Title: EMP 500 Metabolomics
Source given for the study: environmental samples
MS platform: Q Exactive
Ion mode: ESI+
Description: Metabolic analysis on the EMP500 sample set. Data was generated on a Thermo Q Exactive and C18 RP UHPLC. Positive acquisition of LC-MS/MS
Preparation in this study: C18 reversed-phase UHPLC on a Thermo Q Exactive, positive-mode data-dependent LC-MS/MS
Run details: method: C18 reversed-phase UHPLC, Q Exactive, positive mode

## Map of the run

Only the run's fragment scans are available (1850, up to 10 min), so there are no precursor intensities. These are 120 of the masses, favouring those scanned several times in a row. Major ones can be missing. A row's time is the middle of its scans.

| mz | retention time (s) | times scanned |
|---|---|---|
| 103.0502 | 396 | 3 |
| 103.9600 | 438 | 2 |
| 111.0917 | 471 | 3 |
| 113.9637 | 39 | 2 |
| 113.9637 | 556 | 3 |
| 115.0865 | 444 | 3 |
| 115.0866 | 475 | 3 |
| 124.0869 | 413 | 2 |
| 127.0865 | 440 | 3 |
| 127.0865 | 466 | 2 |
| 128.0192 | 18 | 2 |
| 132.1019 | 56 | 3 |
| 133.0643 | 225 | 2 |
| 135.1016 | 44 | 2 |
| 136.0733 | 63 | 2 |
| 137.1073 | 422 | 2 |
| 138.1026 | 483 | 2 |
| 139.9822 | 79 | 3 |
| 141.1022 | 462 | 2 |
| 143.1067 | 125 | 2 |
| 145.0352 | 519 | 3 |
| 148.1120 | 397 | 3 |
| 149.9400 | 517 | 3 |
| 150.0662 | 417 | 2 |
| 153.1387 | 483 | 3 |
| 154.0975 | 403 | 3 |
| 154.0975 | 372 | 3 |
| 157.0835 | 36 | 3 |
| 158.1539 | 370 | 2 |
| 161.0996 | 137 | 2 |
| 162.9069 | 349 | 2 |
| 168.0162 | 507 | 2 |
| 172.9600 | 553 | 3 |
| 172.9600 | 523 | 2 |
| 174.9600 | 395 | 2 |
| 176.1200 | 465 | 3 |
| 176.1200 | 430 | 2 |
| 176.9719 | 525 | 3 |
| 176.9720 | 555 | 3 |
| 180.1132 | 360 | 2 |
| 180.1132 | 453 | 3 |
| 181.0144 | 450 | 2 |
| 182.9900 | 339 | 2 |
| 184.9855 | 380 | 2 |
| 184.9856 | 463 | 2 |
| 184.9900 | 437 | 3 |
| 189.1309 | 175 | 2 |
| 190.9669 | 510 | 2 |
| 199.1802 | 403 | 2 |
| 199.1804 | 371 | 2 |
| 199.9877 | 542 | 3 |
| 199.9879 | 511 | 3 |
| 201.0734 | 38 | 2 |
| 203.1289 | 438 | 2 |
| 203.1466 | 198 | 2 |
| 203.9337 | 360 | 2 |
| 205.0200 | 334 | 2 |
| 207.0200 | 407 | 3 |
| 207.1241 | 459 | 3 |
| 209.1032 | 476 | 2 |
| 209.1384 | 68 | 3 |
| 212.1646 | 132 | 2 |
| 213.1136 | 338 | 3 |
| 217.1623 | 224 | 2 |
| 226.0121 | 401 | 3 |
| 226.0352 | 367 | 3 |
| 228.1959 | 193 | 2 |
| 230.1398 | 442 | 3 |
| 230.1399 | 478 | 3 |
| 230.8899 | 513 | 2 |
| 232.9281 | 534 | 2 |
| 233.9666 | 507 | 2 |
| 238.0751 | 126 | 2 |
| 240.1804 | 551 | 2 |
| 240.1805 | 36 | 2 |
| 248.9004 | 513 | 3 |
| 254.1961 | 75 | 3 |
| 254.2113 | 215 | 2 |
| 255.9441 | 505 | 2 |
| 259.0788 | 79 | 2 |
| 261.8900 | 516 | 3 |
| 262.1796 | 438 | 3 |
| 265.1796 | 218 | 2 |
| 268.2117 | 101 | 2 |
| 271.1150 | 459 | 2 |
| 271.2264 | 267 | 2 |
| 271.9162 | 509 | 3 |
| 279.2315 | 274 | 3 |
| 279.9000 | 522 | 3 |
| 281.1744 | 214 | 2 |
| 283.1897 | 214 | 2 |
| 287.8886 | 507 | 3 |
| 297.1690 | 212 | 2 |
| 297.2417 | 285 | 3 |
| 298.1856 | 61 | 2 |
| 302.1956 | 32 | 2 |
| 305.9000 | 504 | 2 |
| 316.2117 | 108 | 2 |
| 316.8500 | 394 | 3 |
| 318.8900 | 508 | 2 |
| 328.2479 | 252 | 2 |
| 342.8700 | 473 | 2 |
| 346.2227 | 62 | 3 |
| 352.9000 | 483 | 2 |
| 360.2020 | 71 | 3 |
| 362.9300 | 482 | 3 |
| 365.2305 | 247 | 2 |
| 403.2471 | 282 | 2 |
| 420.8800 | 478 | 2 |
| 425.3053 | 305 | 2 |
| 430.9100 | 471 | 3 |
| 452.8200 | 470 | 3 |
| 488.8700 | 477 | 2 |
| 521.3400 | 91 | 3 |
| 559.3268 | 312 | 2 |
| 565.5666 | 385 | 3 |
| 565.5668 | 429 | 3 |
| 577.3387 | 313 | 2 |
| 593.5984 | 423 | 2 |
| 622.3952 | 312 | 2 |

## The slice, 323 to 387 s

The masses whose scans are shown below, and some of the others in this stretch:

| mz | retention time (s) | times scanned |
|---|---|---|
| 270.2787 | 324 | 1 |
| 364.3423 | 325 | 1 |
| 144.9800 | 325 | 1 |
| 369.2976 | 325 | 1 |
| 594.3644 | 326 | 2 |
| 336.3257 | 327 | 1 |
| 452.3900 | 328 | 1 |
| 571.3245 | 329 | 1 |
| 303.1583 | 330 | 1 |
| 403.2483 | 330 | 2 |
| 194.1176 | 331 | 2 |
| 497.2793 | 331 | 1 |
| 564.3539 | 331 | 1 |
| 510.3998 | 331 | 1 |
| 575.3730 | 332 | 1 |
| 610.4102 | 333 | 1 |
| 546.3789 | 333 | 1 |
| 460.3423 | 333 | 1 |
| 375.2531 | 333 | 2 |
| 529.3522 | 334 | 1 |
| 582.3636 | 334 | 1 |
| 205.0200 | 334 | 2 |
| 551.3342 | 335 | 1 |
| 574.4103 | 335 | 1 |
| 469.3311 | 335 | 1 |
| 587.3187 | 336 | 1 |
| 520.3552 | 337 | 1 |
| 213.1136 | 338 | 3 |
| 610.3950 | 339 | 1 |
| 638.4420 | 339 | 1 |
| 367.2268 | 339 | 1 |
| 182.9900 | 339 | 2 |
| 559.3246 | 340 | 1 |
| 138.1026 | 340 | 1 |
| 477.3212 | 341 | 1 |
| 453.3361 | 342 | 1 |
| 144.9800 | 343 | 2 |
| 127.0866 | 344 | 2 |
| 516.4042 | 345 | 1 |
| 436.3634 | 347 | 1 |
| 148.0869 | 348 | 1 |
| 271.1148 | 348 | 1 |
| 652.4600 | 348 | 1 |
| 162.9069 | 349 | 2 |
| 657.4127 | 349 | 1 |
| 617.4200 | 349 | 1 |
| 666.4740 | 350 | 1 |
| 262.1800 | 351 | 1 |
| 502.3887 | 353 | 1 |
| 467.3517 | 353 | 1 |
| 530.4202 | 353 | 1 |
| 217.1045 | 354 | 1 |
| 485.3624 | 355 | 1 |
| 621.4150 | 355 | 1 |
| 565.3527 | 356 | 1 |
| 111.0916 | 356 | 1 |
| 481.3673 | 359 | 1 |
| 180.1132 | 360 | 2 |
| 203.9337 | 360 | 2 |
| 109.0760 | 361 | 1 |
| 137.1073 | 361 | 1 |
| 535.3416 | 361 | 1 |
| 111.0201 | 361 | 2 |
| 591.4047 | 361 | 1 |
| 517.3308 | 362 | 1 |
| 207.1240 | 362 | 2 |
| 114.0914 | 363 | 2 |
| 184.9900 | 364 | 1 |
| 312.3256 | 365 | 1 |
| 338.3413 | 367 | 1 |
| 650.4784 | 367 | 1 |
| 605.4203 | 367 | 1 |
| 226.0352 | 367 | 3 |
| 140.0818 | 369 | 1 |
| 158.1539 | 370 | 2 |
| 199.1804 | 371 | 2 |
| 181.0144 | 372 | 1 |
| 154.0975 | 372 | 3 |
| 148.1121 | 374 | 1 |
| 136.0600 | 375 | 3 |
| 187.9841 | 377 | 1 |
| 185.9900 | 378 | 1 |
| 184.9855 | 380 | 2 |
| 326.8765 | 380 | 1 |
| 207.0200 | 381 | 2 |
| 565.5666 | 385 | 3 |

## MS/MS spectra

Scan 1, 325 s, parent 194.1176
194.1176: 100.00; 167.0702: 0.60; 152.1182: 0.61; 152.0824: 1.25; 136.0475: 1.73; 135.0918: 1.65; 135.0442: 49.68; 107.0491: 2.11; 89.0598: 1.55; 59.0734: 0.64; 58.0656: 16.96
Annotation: Ion C11H16NO2+, likely [M]+ of C11H16NO2; structure open. Confidence 0.88.
Assigned peaks: 58.0656 C3H8N+ (loss of C8H8O2) | 107.0491 C7H7O+ (loss of C4H9NO) | 135.0442 C8H7O2+ (loss of C3H9N) | 194.1176 precursor
Possible structures for C11H16NO2 [M]+ (probability): (4-carboxyphenyl)methyl-trimethylazanium, C[N+](C)(C)Cc1ccc(C(=O)O)cc1: 57% | (3-carboxyphenyl)methyl-trimethylazanium, C[N+](C)(C)Cc1cccc(C(=O)O)c1: 6% | not listed: 37%

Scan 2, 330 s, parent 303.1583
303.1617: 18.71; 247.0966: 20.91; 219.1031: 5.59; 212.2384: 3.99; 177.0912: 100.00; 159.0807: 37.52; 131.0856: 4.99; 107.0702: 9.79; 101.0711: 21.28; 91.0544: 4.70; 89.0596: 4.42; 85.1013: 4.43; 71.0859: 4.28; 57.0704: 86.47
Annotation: Tentative composition C18H23O4+. Confidence 0.63.
Assigned peaks: 57.0704 C4H9+ | 71.0859 C5H11+ | 85.1013 C6H13+ | 91.0544 C7H7+ | 107.0702 C4H11O3+ (loss of C14H12O) | 131.0856 C10H11+ (loss of C8H12O4) | 159.0807 C11H11O+ (loss of C7H12O3) | 177.0912 C11H13O2+ (loss of C7H10O2) | 247.0966 C14H15O4+ (loss of C4H8) | 303.1617 precursor
Possible structures for C18H22O4 [M+H]+ (probability): terbucromil, CC(C)(C)c1cc(C(C)(C)C)c2oc(C(=O)O)cc(=O)c2c1: 29% | not listed: 71%

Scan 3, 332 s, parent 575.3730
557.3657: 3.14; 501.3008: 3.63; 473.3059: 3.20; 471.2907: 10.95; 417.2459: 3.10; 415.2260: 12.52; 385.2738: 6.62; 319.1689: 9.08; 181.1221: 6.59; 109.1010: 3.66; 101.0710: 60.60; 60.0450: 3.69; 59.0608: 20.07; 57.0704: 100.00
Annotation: Small ions: 101.0710 C4H9N2O+, 59.0608 C2H7N2+, 57.0704 C4H9+. No formula scored well. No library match.

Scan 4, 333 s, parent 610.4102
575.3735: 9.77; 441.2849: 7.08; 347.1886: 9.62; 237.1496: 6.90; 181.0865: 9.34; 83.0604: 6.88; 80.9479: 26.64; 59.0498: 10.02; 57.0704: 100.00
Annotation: Small ions: 83.0604 C4H7N2+, 59.0498 C3H7O+, 57.0704 C4H9+. No formula scored well. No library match.

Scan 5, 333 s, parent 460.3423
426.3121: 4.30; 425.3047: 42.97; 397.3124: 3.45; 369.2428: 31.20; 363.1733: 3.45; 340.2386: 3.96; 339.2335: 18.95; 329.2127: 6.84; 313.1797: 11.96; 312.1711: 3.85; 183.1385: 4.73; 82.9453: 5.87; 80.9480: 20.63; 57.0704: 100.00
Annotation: Ion C28H46NO4+, likely [M+NH4]+ of C28H42O4; structure open. Confidence 0.86.
Assigned peaks: 57.0704 C4H9+ | 183.1385 C11H19O2+ | 329.2127 C21H29O3+ (loss of C7H17NO) | 425.3047 C28H41O3+ (loss of H2O + NH3)

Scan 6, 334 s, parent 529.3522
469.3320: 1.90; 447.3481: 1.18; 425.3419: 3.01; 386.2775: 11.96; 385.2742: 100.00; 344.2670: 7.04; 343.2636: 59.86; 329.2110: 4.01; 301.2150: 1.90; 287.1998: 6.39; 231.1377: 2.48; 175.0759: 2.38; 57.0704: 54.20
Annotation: Ion C32H49O6+, likely [M+H]+ of C32H48O6; structure open. This ion alone may not settle the call. Confidence 0.89.
Assigned peaks: 57.0704 C4H9+ | 287.1998 C19H27O2+ | 329.2110 C21H29O3+ | 343.2636 C23H35O2+ (loss of C9H14O4) | 385.2742 C25H37O3+ (loss of C7H12O3)

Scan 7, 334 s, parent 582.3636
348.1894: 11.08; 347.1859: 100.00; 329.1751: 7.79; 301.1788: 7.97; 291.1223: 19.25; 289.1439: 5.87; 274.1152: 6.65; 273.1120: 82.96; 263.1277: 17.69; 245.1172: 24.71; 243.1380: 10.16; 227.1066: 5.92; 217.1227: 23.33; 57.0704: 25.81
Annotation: Tentative composition C31H52NO9+. This ion alone may not settle the call. Confidence 0.88.
Assigned peaks: 57.0704 C4H9+ | 217.1227 C14H17O2+ | 227.1066 C15H15O2+ | 243.1380 C16H19O2+ | 245.1172 C15H17O3+ | 263.1277 C15H19O4+ | 273.1120 C16H17O4+ | 289.1439 C17H21O4+ | 291.1223 C16H19O5+ | 301.1788 C19H25O3+ | 347.1859 C20H27O5+

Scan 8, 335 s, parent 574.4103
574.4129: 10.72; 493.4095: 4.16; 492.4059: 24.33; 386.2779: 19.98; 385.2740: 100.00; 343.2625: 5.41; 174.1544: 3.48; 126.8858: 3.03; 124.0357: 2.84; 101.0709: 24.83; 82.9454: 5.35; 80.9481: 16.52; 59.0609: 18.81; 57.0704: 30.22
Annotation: Small ions: 101.0709 C4H9N2O+, 59.0609 C2H7N2+, 57.0704 C4H9+. No formula scored well. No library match.

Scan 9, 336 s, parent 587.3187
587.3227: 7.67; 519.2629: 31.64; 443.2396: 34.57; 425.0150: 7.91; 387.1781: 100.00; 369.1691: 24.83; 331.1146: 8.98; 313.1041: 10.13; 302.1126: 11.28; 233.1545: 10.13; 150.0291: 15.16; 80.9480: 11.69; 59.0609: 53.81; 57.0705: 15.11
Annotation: Tentative composition C31H48NaO9+. Confidence 0.64.
Assigned peaks: 57.0705 C4H9+ | 233.1545 C15H21O2+ | 302.1126 C15H19NaO5+• | 313.1041 C16H18NaO5+ | 331.1146 C16H20NaO6+ | 369.1691 C20H26NaO5+ | 387.1781 C20H28NaO6+ | 443.2396 C24H36NaO6+ (loss of C7H12O3) | 587.3227 precursor

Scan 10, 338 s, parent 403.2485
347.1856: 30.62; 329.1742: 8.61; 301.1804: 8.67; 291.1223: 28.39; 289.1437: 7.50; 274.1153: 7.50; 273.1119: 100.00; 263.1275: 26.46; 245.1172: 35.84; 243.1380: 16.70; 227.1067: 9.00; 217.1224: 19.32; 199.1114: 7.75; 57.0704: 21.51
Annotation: Ion C24H35O5+, likely [M+H]+ of C24H34O5; structure open. Confidence 0.87.
Assigned peaks: 57.0704 C4H9+ | 199.1114 C14H15O+ | 217.1224 C14H17O2+ (loss of C10H18O3) | 227.1067 C15H15O2+ (loss of C9H20O3) | 243.1380 C16H19O2+ (loss of C8H16O3) | 245.1172 C15H17O3+ (loss of C9H18O2) | 263.1275 C15H19O4+ (loss of C9H16O) | 273.1119 C16H17O4+ (loss of C8H18O) | 289.1437 C17H21O4+ (loss of C7H14O) | 291.1223 C16H19O5+ (loss of C8H16) | 301.1804 C19H25O3+ (loss of C5H10O2) | 329.1742 C20H25O4+ (loss of C4H10O) | 347.1856 C20H27O5+ (loss of C4H8)

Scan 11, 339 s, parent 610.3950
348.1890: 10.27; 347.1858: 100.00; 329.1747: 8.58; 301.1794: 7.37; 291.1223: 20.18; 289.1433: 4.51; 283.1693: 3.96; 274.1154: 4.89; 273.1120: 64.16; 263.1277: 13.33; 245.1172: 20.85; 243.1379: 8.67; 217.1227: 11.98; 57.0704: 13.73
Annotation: Candidate ion formulas, none certain: C33H56NO9+, score 0.70. Top candidate: [M+NH4]+ of C33H52O9. If C33H56NO9+: assigned product ions: 347.1858 C20H27O5+, 329.1747 C20H25O4+, 301.1794 C19H25O3+, 291.1223 C16H19O5+, 289.1433 C17H21O4+, 273.1120 C16H17O4+, 263.1277 C15H19O4+, 245.1172 C15H17O3+, 243.1379 C16H19O2+, 217.1227 C14H17O2+, 57.0704 C4H9+. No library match.

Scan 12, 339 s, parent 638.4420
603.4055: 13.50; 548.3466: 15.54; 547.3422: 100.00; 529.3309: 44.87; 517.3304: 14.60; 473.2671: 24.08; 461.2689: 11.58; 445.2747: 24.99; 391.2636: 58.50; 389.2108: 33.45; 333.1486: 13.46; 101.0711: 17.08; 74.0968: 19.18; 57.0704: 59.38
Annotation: Mass differences fit H2O + NH3 to 603.4055. Small ions: 101.0711 C4H9N2O+, 74.0968 C4H12N+, 57.0704 C4H9+. No formula scored well. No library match.

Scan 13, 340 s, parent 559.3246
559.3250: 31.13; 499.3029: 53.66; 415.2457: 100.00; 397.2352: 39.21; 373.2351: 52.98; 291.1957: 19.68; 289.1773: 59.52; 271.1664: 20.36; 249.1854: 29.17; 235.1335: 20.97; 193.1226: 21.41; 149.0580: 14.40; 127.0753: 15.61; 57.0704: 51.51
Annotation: Ion C30H48NaO8+, likely [M+Na]+ of C30H48O8; structure open. Confidence 0.85.
Assigned peaks: 57.0704 C4H9+ | 127.0753 C7H11O2+ | 149.0580 C7H10NaO2+ | 193.1226 C12H17O2+ | 235.1335 C14H19O3+ | 249.1854 C16H25O2+ | 271.1664 C16H24NaO2+ | 289.1773 C16H26NaO3+ | 291.1957 C18H27O3+ | 373.2351 C21H34NaO4+ (loss of C9H14O4) | 397.2352 C23H34NaO4+ (loss of C7H14O4) | 415.2457 C23H36NaO5+ (loss of C7H12O3) | 499.3029 C28H44NaO6+ (loss of C2H4O2) | 559.3250 precursor

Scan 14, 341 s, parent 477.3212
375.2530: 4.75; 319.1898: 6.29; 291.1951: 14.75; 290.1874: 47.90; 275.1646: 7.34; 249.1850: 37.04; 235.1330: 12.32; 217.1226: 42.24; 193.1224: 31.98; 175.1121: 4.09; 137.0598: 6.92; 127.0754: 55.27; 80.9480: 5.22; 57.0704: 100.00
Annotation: Tentative composition C28H45O6+. Confidence 0.65.
Assigned peaks: 57.0704 C4H9+ | 127.0754 C7H11O2+ | 137.0598 C8H9O2+ | 175.1121 C12H15O+ | 193.1224 C12H17O2+ | 217.1226 C14H17O2+ | 235.1330 C14H19O3+ | 249.1850 C16H25O2+ | 275.1646 C17H23O3+ | 290.1874 C18H26O3+• | 291.1951 C18H27O3+ (loss of C10H18O3) | 319.1898 C19H27O4+ (loss of C9H18O2) | 375.2530 C23H35O4+ (loss of C5H10O2)

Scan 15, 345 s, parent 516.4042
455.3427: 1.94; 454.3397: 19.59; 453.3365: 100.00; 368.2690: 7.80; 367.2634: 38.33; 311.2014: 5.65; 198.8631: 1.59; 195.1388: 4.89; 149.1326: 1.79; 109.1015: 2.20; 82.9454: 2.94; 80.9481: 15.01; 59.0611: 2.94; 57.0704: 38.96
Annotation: Ion C32H54NO4+, likely [M+NH4]+ of C32H50O4; structure open. Confidence 0.88.
Assigned peaks: 57.0704 C4H9+ | 195.1388 C12H19O2+ | 453.3365 C30H45O3+

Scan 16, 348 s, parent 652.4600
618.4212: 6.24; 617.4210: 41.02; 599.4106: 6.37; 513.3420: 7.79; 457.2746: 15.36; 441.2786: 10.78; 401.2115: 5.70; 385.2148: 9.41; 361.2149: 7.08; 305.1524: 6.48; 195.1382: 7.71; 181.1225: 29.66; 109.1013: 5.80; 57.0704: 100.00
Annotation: Tentative composition C40H62NO6+. This scan alone may not settle the call. Confidence 0.53.
Assigned peaks: 57.0704 C4H9+ | 109.1013 C8H13+ | 181.1225 C11H17O2+ | 195.1382 C12H19O2+ | 305.1524 C21H21O2+ | 361.2149 C25H29O2+ | 599.4106 C40H55O4+ (loss of 2 H2O + NH3) | 617.4210 C40H57O5+ (loss of H2O + NH3)

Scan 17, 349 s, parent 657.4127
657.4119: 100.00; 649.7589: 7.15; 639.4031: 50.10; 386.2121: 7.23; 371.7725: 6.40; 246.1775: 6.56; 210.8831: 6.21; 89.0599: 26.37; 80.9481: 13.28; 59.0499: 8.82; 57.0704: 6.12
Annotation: Tentative composition C40H58NaO6+. This ion alone may not settle the call. Confidence 0.60.
Assigned peaks: 57.0704 C4H9+ | 59.0499 C3H7O+ | 639.4031 C40H56NaO5+ (loss of H2O) | 657.4119 precursor

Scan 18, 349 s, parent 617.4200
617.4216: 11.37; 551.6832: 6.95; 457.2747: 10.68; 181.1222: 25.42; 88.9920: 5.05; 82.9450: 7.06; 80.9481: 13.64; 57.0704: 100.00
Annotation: Small ions: 57.0704 C4H9+. Candidate ion formulas, none certain: C40H57O5+, score 0.47. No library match.

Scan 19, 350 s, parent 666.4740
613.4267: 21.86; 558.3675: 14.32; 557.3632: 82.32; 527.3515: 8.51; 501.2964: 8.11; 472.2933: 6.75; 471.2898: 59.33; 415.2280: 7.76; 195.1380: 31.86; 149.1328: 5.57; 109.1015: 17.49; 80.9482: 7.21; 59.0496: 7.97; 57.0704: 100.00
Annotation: Small ions: 149.1328 C11H17+, 109.1015 C8H13+, 59.0496 C3H7O+, 57.0704 C4H9+. No formula scored well. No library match.

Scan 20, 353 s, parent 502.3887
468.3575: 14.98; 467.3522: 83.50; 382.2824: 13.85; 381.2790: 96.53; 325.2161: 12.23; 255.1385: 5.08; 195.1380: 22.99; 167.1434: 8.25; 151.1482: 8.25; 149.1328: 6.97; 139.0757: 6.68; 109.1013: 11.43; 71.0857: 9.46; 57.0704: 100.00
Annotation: Ion C31H52NO4+, likely [M+NH4]+ of C31H48O4; structure open. Confidence 0.87.
Assigned peaks: 57.0704 C4H9+ | 71.0857 C5H11+ | 109.1013 C8H13+ | 139.0757 C8H11O2+ | 149.1328 C11H17+ | 151.1482 C11H19+ | 167.1434 C11H19O+ | 195.1380 C12H19O2+ | 255.1385 C17H19O2+ | 467.3522 C31H47O3+ (loss of H2O + NH3)

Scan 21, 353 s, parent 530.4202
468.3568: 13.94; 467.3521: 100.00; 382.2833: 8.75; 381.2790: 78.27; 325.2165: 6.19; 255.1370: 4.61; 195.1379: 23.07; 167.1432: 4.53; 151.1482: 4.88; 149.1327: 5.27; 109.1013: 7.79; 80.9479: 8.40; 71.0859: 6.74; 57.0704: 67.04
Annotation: Ion C33H56NO4+, likely [M+NH4]+ of C33H52O4; structure open. Confidence 0.88.
Assigned peaks: 57.0704 C4H9+ | 71.0859 C5H11+ | 109.1013 C8H13+ | 149.1327 C11H17+ | 151.1482 C11H19+ | 167.1432 C11H19O+ | 195.1379 C12H19O2+ | 255.1370 C17H19O2+ | 467.3521 C31H47O3+

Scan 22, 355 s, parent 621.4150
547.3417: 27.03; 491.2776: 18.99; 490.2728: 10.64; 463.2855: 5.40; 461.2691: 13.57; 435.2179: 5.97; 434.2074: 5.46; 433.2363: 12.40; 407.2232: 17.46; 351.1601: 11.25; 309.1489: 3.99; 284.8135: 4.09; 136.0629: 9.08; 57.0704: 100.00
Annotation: Candidate ion formulas, none certain: C39H57O6+, score 0.63. Top candidate: [M+H]+ of C39H56O6. If C39H57O6+: peaks explained: 547.3417 C35H47O5+, 491.2776 C31H39O5+, 463.2855 C30H39O4+, 461.2691 C30H37O4+, 435.2179 C27H31O5+, 433.2363 C28H33O4+, 407.2232 C26H31O4+, 351.1601 C22H23O4+, 57.0704 C4H9+. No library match.

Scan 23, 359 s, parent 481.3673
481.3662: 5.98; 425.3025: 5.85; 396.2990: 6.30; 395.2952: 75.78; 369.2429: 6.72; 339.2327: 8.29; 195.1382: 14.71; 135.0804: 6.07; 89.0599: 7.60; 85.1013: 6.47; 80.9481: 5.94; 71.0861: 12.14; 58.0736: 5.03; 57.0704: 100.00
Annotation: Ion C32H49O3+, likely [M+H]+ of C32H48O3; structure open. Confidence 0.84.
Assigned peaks: 57.0704 C4H9+ | 71.0861 C5H11+ | 85.1013 C6H13+ | 135.0804 C9H11O+ | 195.1382 C12H19O2+ | 339.2327 C23H31O2+ (loss of C9H18O) | 369.2429 C24H33O3+ (loss of C8H16) | 395.2952 C27H39O2+ (loss of C5H10O) | 481.3662 precursor

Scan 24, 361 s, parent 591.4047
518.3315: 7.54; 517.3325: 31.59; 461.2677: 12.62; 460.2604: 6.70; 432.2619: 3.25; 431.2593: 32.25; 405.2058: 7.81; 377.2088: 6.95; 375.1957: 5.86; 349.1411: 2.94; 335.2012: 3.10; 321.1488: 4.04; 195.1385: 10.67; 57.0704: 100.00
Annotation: Tentative composition C38H55O5+. Confidence 0.56.
Assigned peaks: 57.0704 C4H9+ | 195.1385 C12H19O2+ | 321.1488 C21H21O3+ | 375.1957 C25H27O3+ | 405.2058 C26H29O4+ (loss of C12H26O) | 431.2593 C29H35O3+ (loss of C9H20O2) | 461.2677 C30H37O4+ (loss of C8H18O) | 517.3325 C34H45O4+ (loss of C4H10O)

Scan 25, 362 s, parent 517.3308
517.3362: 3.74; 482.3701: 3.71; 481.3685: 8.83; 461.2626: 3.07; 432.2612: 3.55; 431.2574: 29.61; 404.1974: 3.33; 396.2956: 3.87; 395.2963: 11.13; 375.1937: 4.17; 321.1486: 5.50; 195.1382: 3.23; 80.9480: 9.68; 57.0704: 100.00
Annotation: Tentative composition C34H45O4+. Confidence 0.63.
Assigned peaks: 57.0704 C4H9+ | 321.1486 C21H21O3+ (loss of C13H24O) | 395.2963 C27H39O2+ (loss of C7H6O2) | 431.2574 C29H35O3+ (loss of C5H10O) | 517.3362 precursor

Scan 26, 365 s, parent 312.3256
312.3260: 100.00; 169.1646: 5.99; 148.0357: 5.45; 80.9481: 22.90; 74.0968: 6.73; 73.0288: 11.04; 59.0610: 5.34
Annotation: Ion formula C20H42NO+; adduct and structure open. This scan alone may not settle the call.

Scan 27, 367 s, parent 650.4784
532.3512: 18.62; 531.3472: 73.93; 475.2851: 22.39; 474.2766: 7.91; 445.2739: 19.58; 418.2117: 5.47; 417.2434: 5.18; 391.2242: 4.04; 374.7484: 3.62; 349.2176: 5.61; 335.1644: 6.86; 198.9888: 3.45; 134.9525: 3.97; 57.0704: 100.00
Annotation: Ion C41H64NO5+, likely [M+NH4]+ of C41H60O5; structure open.

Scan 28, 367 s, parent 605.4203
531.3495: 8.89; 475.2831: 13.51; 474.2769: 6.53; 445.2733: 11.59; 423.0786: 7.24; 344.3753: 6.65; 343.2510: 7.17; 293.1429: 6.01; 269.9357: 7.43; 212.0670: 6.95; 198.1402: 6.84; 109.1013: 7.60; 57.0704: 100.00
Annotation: Tentative composition C39H57O5+. This scan alone may not settle the call. Confidence 0.72.
Assigned peaks: 57.0704 C4H9+ | 109.1013 C8H13+ | 445.2733 C30H37O3+ (loss of C9H20O2) | 475.2831 C31H39O4+ (loss of C8H18O) | 531.3495 C35H47O4+ (loss of C4H10O)
Possible structures for C39H56O5 [M+H]+ (probability): COc1c(C(C)(C)C)cc(COc2cc(CO)cc(OCc3cc(C(C)(C)C)c(OC)c(C(C)(C)C)c3)c2)cc1C(C)(C)C: 13% | not listed: 87%

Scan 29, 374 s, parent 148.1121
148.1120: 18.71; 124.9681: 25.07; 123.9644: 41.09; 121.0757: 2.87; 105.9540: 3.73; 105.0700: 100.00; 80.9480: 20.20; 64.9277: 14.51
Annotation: Ion formula C10H14N+; adduct and structure open.

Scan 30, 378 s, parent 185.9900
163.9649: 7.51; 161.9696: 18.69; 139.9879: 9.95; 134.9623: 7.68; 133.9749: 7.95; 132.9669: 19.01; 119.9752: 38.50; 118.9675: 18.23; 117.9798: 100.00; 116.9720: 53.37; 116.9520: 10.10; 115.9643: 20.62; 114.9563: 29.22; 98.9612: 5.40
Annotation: Reads as inorganic or metal-containing ion. Confidence 0.80.

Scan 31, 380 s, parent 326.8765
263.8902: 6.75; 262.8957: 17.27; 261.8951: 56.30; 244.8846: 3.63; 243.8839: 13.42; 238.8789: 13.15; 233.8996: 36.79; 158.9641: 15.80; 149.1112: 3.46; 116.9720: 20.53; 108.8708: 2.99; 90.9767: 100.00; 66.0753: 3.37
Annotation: Reads as inorganic or metal-containing ion. Confidence 0.80.

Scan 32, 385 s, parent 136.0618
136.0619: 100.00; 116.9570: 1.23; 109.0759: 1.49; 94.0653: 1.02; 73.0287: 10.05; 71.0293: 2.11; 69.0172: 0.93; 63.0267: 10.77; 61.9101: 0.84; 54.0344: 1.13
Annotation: Tentative composition C5H6N5+.

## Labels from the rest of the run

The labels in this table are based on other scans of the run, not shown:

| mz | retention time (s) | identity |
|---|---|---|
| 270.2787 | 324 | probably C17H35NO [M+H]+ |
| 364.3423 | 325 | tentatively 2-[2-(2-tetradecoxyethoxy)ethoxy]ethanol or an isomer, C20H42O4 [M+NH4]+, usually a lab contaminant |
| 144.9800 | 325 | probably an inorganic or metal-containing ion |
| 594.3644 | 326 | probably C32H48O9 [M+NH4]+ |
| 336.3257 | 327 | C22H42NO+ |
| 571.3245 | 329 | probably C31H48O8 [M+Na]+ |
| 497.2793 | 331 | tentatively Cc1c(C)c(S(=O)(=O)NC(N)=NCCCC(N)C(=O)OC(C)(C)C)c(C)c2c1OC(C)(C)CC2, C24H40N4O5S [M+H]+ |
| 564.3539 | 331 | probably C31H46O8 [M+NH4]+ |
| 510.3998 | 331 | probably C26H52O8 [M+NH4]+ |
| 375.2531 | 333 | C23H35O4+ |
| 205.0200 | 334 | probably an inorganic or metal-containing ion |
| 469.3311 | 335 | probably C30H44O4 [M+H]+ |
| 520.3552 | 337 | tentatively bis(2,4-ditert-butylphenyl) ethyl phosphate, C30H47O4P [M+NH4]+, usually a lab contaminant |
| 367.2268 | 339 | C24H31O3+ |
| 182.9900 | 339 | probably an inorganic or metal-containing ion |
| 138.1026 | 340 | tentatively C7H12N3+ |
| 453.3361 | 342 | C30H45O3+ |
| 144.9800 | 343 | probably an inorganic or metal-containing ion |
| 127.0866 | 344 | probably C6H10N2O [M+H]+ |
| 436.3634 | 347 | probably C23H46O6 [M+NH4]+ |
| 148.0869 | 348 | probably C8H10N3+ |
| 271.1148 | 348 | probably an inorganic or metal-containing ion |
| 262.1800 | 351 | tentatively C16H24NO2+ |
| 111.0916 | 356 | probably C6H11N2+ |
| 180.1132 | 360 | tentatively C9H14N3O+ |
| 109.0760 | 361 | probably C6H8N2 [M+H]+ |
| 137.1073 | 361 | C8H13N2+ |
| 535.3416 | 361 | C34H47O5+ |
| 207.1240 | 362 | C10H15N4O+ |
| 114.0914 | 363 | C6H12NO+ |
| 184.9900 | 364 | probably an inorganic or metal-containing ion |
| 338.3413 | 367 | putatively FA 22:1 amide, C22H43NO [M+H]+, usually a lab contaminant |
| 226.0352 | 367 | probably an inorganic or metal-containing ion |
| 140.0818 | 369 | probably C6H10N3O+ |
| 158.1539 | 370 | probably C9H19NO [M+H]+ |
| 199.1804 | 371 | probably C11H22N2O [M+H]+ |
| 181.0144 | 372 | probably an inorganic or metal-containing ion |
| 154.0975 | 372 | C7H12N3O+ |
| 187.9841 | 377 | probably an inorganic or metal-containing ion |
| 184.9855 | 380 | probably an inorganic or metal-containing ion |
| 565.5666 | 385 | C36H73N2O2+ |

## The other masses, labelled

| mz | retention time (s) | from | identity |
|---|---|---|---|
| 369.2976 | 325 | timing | probably [M+Na]+ of the molecule that gives 364.3423 (tentatively 2-[2-(2-tetradecoxyethoxy)ethoxy]ethanol or an isomer), usually a lab contaminant |
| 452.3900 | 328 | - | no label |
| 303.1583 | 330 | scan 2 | tentatively C18H23O4+ |
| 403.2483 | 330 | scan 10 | probably C24H34O5 [M+H]+ |
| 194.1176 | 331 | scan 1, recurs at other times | probably C11H16NO2 [M]+ (perhaps background, or a peak's tail) |
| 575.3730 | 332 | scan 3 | no label |
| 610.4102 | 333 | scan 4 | no label |
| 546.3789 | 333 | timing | probably [M+NH4]+ of the molecule that gives 529.3522 (C32H48O6) |
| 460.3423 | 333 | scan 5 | probably C28H42O4 [M+NH4]+ |
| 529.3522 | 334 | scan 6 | probably C32H48O6 [M+H]+ |
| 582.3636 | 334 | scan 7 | tentatively C31H52NO9+ |
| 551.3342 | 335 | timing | probably [M+Na]+ of the molecule that gives 529.3522 (C32H48O6) |
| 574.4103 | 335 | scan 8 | no label |
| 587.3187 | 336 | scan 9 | tentatively C31H48NaO9+ |
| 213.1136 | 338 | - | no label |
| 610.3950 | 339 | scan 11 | no label |
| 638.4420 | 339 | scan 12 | no label |
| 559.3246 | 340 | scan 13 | probably C30H48O8 [M+Na]+ |
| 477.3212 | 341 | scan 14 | tentatively C28H45O6+ |
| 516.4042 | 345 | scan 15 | probably C32H50O4 [M+NH4]+ |
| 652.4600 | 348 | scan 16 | tentatively C40H62NO6+ |
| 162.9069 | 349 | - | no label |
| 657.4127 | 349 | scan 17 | tentatively C40H58NaO6+ |
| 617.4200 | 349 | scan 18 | no label |
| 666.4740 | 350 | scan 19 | no label |
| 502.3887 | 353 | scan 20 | probably C31H48O4 [M+NH4]+ |
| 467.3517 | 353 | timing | probably [M+H-H2O]+ of the molecule that gives 502.3887 (C31H48O4) |
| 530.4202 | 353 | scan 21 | probably C33H52O4 [M+NH4]+ |
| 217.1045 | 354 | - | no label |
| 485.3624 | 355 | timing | probably [M+H]+ of the molecule that gives 502.3887 (C31H48O4) |
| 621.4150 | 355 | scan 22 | no label |
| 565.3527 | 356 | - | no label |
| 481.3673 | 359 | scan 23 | probably C32H48O3 [M+H]+ |
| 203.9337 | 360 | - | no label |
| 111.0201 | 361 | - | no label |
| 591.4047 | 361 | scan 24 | tentatively C38H55O5+ |
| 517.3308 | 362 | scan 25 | tentatively C34H45O4+ |
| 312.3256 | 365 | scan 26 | probably C20H42NO+ |
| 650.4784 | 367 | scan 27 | probably C41H60O5 [M+NH4]+ |
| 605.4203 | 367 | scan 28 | tentatively C39H57O5+ |
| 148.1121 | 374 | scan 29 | probably C10H14N+ |
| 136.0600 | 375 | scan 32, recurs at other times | tentatively C5H6N5+ (perhaps background, or a peak's tail) |
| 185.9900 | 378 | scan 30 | probably an inorganic or metal-containing ion |
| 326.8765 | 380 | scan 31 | probably an inorganic or metal-containing ion |
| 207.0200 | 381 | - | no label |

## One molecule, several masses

- At 325 s, 2 masses probably come from one molecule, tentatively 2-[2-(2-tetradecoxyethoxy)ethoxy]ethanol or an isomer (C20H42O4), usually a lab contaminant: 364.3423 [M+NH4]+ and 369.2976 [M+Na]+.
- At 334 s, 3 masses probably come from one molecule, C32H48O6: 529.3522 [M+H]+, 551.3342 [M+Na]+ and 546.3789 [M+NH4]+.
- At 353 s, 3 masses probably come from one molecule, C31H48O4: 502.3887 [M+NH4]+, 485.3624 [M+H]+ and 467.3517 [M+H-H2O]+.